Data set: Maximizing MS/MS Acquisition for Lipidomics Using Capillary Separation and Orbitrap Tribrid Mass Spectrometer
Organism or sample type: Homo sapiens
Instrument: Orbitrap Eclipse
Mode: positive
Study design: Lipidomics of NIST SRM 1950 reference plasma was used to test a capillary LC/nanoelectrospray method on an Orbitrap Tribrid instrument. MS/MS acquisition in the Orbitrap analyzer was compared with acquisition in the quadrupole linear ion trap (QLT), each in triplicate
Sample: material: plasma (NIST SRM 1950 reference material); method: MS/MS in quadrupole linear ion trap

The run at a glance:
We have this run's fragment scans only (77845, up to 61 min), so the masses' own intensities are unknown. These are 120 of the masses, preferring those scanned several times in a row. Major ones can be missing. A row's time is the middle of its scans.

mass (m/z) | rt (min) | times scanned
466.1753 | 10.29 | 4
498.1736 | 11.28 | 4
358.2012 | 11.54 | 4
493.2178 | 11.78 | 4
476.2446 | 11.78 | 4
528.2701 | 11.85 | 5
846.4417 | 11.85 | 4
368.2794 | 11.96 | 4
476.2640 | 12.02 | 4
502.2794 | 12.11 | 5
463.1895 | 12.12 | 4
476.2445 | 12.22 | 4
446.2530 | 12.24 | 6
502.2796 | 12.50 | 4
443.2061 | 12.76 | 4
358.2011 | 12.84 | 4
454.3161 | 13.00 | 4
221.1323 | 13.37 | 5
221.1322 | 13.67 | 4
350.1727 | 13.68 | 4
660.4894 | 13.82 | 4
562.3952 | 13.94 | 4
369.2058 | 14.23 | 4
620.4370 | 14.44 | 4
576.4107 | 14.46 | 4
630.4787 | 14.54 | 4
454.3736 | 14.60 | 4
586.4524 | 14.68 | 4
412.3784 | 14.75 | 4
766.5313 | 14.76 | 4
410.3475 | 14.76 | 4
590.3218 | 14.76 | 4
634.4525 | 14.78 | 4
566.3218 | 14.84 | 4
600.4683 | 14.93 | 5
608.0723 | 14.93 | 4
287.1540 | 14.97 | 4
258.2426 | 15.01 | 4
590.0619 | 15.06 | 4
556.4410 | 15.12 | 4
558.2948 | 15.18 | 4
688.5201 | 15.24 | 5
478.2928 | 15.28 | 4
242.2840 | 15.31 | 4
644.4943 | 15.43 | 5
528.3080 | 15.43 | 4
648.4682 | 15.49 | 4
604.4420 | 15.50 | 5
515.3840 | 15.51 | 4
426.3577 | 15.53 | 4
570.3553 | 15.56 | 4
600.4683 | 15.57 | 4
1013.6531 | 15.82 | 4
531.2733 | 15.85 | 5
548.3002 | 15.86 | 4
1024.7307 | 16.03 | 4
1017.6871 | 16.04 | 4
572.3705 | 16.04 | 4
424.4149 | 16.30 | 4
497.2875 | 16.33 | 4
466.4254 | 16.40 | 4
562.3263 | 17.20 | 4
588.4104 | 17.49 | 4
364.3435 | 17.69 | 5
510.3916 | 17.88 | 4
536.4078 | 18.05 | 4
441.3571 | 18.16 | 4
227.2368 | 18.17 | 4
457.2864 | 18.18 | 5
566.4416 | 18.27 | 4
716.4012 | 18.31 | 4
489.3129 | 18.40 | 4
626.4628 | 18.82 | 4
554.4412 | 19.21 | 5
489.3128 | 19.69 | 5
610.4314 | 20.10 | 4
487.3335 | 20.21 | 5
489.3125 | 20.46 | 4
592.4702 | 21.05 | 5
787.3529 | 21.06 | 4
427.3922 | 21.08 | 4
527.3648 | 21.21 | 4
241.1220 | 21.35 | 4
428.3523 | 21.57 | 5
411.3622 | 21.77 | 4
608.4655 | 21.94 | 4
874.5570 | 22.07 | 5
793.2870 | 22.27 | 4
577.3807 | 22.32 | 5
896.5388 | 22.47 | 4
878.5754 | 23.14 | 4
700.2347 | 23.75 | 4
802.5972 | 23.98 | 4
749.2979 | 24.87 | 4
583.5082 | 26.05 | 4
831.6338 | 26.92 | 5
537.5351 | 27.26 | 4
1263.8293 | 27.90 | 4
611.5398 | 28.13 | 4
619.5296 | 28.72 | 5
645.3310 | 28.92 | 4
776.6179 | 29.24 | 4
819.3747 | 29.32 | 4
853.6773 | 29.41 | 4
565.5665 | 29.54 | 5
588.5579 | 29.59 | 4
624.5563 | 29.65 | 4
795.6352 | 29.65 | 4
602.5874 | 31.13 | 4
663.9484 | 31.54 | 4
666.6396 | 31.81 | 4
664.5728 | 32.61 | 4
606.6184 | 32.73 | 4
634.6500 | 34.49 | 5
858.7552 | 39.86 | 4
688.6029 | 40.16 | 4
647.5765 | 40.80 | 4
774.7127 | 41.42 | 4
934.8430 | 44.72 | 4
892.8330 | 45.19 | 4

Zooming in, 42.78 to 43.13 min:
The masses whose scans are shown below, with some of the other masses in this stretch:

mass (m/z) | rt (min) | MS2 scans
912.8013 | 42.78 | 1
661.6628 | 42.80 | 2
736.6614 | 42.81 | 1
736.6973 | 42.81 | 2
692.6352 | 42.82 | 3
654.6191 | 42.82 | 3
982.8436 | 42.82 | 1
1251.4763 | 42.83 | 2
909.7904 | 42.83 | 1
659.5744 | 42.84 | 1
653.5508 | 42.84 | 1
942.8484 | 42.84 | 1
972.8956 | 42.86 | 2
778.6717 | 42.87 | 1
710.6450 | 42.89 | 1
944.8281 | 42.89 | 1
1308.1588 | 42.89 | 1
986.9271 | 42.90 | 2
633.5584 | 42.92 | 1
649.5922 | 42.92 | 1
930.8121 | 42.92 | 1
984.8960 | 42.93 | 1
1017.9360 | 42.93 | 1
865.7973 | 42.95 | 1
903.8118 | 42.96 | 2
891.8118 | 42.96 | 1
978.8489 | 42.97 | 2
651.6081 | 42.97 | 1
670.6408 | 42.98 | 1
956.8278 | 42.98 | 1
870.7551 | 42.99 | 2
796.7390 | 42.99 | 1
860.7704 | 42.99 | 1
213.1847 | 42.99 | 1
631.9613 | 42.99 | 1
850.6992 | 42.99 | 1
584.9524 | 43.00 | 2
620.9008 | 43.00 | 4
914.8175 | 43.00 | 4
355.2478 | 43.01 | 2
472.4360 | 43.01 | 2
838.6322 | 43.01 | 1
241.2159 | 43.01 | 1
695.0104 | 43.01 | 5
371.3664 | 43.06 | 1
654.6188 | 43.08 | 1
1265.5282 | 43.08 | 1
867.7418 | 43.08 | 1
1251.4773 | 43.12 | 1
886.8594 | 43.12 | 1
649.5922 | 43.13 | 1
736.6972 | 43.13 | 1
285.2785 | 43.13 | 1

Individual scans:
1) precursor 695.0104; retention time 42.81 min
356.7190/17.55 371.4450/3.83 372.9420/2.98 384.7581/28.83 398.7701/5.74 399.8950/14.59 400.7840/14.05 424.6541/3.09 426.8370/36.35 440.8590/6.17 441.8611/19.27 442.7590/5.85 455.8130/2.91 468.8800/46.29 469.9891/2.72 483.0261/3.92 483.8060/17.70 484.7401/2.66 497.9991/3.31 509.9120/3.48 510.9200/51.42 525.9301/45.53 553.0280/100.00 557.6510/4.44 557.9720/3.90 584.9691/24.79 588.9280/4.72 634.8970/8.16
Likely inorganic or metal-containing ion.

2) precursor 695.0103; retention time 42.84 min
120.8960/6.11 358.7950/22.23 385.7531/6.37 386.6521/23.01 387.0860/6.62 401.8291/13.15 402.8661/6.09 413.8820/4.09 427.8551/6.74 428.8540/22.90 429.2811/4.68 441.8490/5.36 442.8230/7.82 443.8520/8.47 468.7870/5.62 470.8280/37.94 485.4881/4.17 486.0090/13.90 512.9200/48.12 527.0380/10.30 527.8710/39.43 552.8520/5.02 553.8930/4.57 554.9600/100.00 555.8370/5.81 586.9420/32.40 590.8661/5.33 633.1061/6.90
Likely inorganic or metal-containing ion.

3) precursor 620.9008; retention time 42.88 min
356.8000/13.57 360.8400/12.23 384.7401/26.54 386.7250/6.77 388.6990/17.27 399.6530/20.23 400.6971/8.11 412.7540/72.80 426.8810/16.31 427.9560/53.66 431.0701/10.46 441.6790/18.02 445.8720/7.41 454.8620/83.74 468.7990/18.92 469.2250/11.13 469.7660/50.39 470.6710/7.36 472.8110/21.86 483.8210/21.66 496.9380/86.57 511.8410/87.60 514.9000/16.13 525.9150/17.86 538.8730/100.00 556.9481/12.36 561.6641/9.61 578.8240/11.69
Likely inorganic or metal-containing ion.

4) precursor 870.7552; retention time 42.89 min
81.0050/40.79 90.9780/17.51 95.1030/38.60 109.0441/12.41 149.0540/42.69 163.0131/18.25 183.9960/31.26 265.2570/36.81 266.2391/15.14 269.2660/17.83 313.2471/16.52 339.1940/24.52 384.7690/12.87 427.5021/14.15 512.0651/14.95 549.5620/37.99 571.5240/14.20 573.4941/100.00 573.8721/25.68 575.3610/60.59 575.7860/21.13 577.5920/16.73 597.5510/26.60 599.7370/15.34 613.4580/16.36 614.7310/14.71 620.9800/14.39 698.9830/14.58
Composition C55H100NO6+; not identified further.

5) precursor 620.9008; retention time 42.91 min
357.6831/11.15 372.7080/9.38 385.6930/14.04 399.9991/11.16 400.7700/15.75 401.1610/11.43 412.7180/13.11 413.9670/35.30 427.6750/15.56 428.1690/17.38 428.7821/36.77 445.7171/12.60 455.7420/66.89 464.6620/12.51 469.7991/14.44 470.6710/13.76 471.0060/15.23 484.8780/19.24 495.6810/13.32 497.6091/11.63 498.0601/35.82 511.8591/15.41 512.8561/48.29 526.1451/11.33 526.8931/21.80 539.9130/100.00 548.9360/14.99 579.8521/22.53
Likely inorganic or metal-containing ion.

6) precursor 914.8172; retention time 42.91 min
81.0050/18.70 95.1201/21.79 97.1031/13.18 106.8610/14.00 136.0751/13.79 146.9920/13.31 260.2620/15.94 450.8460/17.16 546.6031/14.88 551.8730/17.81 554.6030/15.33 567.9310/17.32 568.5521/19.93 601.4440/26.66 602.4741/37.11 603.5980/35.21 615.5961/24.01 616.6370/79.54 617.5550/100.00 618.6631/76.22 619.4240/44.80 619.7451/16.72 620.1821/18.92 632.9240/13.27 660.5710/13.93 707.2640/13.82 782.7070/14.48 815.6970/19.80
Composition C58H108NO6+; not identified further.

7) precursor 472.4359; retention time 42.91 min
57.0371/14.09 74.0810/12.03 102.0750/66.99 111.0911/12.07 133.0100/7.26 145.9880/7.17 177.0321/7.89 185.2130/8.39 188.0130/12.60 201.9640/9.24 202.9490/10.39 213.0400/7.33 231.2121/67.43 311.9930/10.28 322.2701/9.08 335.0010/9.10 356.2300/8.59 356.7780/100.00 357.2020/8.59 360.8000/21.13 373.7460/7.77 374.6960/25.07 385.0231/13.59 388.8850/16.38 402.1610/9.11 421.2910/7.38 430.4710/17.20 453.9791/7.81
Ion formula probably C28H58NO4+. Some main peaks are unassigned, so the spectrum may be mixed.

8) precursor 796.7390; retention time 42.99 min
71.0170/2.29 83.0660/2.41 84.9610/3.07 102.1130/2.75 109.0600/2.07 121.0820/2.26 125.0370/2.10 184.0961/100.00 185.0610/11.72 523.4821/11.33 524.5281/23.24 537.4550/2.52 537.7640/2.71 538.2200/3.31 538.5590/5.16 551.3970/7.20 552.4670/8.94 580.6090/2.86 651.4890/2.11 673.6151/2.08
Ion formula probably C49H98NO6+.
Assigned peaks:
  184.0961 = C9H14NO3+

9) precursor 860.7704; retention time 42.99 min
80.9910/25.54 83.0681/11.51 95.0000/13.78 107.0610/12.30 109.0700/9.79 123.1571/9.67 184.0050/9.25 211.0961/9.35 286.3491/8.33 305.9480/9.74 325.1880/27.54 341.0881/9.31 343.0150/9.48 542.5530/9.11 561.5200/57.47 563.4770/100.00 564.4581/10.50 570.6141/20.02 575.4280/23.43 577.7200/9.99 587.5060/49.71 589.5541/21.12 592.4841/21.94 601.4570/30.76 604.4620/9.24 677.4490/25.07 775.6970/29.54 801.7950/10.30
Ion formula probably C54H102NO6+. Some main peaks are unassigned, so the spectrum may be mixed.

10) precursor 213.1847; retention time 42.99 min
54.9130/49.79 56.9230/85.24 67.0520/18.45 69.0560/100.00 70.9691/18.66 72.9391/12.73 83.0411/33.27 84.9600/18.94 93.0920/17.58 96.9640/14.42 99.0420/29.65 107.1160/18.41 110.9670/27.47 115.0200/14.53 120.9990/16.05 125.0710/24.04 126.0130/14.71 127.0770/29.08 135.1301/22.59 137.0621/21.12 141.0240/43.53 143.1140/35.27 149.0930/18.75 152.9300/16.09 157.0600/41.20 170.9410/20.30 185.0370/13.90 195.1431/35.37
Not annotated.

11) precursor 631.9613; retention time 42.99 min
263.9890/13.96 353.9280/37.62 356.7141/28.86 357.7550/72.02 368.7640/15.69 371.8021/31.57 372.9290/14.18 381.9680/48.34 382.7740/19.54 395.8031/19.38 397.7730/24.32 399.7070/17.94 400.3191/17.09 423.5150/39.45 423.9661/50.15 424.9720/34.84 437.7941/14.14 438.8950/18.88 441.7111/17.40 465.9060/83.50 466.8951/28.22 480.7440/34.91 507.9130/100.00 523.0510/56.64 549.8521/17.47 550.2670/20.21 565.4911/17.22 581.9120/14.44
Likely inorganic or metal-containing ion.

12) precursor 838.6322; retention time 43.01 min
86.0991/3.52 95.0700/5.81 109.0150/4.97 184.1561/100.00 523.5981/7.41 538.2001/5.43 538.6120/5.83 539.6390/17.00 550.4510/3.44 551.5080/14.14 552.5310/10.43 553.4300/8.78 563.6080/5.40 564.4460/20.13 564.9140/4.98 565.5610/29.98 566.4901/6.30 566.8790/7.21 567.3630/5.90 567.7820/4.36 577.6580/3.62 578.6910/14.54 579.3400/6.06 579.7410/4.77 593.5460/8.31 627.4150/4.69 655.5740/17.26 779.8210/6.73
Ion formula probably C48H89NO8P+.

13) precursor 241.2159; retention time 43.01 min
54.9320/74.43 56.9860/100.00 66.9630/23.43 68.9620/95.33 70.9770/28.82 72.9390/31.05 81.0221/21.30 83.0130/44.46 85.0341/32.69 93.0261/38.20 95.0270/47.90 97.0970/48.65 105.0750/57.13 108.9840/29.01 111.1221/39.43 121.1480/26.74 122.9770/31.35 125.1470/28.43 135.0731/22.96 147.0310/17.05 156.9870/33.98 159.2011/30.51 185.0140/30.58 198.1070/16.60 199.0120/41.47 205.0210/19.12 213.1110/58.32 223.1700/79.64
Ion formula probably C15H29O2+. A better scan would help confirm this. Some main peaks are unassigned, so the spectrum may be mixed.

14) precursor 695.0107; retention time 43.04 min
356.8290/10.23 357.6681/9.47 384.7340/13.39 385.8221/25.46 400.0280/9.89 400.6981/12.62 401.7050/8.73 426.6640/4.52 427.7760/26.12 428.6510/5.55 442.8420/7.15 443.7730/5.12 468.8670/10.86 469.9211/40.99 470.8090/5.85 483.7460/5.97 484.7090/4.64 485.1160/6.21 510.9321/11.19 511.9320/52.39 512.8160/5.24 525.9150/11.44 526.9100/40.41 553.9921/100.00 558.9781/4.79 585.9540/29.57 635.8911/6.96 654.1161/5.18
Likely inorganic or metal-containing ion.

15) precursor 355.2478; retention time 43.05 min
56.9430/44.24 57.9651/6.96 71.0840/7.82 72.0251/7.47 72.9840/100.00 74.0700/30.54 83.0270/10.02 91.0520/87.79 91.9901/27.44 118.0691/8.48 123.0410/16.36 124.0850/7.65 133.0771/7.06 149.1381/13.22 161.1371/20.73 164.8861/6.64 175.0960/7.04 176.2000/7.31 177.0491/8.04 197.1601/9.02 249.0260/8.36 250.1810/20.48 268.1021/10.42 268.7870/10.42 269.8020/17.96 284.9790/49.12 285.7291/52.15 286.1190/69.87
Likely siloxane background ion. A better scan would help confirm this.

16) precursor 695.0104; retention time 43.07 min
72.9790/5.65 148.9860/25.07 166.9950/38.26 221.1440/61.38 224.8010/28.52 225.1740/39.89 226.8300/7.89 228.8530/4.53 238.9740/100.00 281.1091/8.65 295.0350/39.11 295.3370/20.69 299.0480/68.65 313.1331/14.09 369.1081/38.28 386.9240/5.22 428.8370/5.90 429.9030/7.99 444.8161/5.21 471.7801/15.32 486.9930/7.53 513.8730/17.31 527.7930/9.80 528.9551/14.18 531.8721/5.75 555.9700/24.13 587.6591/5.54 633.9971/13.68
Likely inorganic or metal-containing ion. A better scan would help confirm this.

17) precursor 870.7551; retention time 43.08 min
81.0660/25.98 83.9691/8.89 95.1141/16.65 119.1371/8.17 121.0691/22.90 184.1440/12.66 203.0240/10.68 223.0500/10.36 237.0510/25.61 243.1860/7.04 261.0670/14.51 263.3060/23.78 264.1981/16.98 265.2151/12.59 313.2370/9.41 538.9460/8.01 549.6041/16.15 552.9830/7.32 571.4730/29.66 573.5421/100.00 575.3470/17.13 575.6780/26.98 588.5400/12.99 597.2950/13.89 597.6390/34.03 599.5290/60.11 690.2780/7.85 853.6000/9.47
Ion formula probably C55H100NO6+.

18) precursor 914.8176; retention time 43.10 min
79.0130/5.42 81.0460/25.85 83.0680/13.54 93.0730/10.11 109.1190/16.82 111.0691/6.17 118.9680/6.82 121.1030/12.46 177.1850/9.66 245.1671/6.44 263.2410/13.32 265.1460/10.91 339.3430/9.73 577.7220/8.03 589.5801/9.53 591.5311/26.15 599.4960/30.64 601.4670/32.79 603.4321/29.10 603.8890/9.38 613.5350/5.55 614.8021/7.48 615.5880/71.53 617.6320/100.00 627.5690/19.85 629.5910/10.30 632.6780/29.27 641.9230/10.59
Composition C58H108NO6+; not identified further.

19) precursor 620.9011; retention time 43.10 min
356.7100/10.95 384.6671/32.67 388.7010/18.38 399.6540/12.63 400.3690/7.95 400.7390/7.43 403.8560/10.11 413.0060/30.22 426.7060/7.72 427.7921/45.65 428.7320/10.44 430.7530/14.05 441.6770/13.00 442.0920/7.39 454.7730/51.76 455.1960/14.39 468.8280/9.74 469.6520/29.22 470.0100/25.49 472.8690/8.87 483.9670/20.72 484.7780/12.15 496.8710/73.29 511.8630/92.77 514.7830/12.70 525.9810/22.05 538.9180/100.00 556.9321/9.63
Likely inorganic or metal-containing ion.

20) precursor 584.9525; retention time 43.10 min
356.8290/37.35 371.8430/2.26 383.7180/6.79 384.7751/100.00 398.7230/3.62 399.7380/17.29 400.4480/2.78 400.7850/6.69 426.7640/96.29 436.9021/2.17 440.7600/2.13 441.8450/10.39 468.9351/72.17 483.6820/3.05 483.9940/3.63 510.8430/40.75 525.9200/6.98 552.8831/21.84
Likely inorganic or metal-containing ion.

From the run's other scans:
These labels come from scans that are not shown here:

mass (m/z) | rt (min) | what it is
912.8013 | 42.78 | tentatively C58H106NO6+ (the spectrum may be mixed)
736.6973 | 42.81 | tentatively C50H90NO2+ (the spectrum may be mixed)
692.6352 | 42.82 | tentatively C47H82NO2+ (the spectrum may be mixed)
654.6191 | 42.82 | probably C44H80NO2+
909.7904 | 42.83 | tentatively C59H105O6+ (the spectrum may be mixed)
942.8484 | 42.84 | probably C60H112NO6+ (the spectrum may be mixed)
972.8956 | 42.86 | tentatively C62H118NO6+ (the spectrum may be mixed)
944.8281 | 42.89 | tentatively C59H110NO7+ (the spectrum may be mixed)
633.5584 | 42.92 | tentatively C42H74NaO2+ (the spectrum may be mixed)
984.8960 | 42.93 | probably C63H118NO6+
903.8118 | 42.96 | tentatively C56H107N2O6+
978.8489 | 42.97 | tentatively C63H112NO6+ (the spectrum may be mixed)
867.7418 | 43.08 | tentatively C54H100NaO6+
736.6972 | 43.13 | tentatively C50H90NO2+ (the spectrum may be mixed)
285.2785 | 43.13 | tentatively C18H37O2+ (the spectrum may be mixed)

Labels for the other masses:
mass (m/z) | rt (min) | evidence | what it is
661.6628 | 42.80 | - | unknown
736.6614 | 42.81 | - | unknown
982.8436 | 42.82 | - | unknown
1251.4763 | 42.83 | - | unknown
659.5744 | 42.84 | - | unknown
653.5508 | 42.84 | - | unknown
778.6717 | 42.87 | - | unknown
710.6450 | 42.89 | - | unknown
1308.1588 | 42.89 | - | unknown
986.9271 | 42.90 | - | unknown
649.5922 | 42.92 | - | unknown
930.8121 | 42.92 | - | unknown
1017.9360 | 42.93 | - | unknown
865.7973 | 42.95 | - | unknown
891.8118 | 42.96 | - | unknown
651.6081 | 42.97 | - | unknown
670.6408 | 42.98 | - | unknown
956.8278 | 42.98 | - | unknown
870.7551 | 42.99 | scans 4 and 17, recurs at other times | probably C55H100NO6+ (perhaps background, or a peak's tail)
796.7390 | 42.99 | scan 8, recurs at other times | tentatively C49H98NO6+ (perhaps background, or a peak's tail)
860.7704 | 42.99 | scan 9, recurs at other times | tentatively C54H102NO6+ (the spectrum may be mixed) (perhaps background, or a peak's tail)
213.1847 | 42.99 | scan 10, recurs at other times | unknown (perhaps background, or a peak's tail)
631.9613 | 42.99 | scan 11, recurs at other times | probably an inorganic or metal-containing ion (perhaps background, or a peak's tail)
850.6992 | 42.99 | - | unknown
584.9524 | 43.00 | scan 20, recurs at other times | probably an inorganic or metal-containing ion (perhaps background, or a peak's tail)
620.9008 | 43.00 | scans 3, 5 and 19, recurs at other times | probably an inorganic or metal-containing ion (perhaps background, or a peak's tail)
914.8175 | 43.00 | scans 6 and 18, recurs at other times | probably C58H108NO6+ (perhaps background, or a peak's tail)
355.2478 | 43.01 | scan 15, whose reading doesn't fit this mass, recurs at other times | unknown (perhaps background, or a peak's tail)
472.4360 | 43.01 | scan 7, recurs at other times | tentatively C28H58NO4+ (the spectrum may be mixed) (perhaps background, or a peak's tail)
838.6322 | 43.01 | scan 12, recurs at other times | tentatively C48H89NO8P+ (perhaps background, or a peak's tail)
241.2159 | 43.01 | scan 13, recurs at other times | tentatively C15H29O2+ (the spectrum may be mixed) (perhaps background, or a peak's tail)
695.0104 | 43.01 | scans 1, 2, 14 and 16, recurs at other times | probably an inorganic or metal-containing ion (perhaps background, or a peak's tail)
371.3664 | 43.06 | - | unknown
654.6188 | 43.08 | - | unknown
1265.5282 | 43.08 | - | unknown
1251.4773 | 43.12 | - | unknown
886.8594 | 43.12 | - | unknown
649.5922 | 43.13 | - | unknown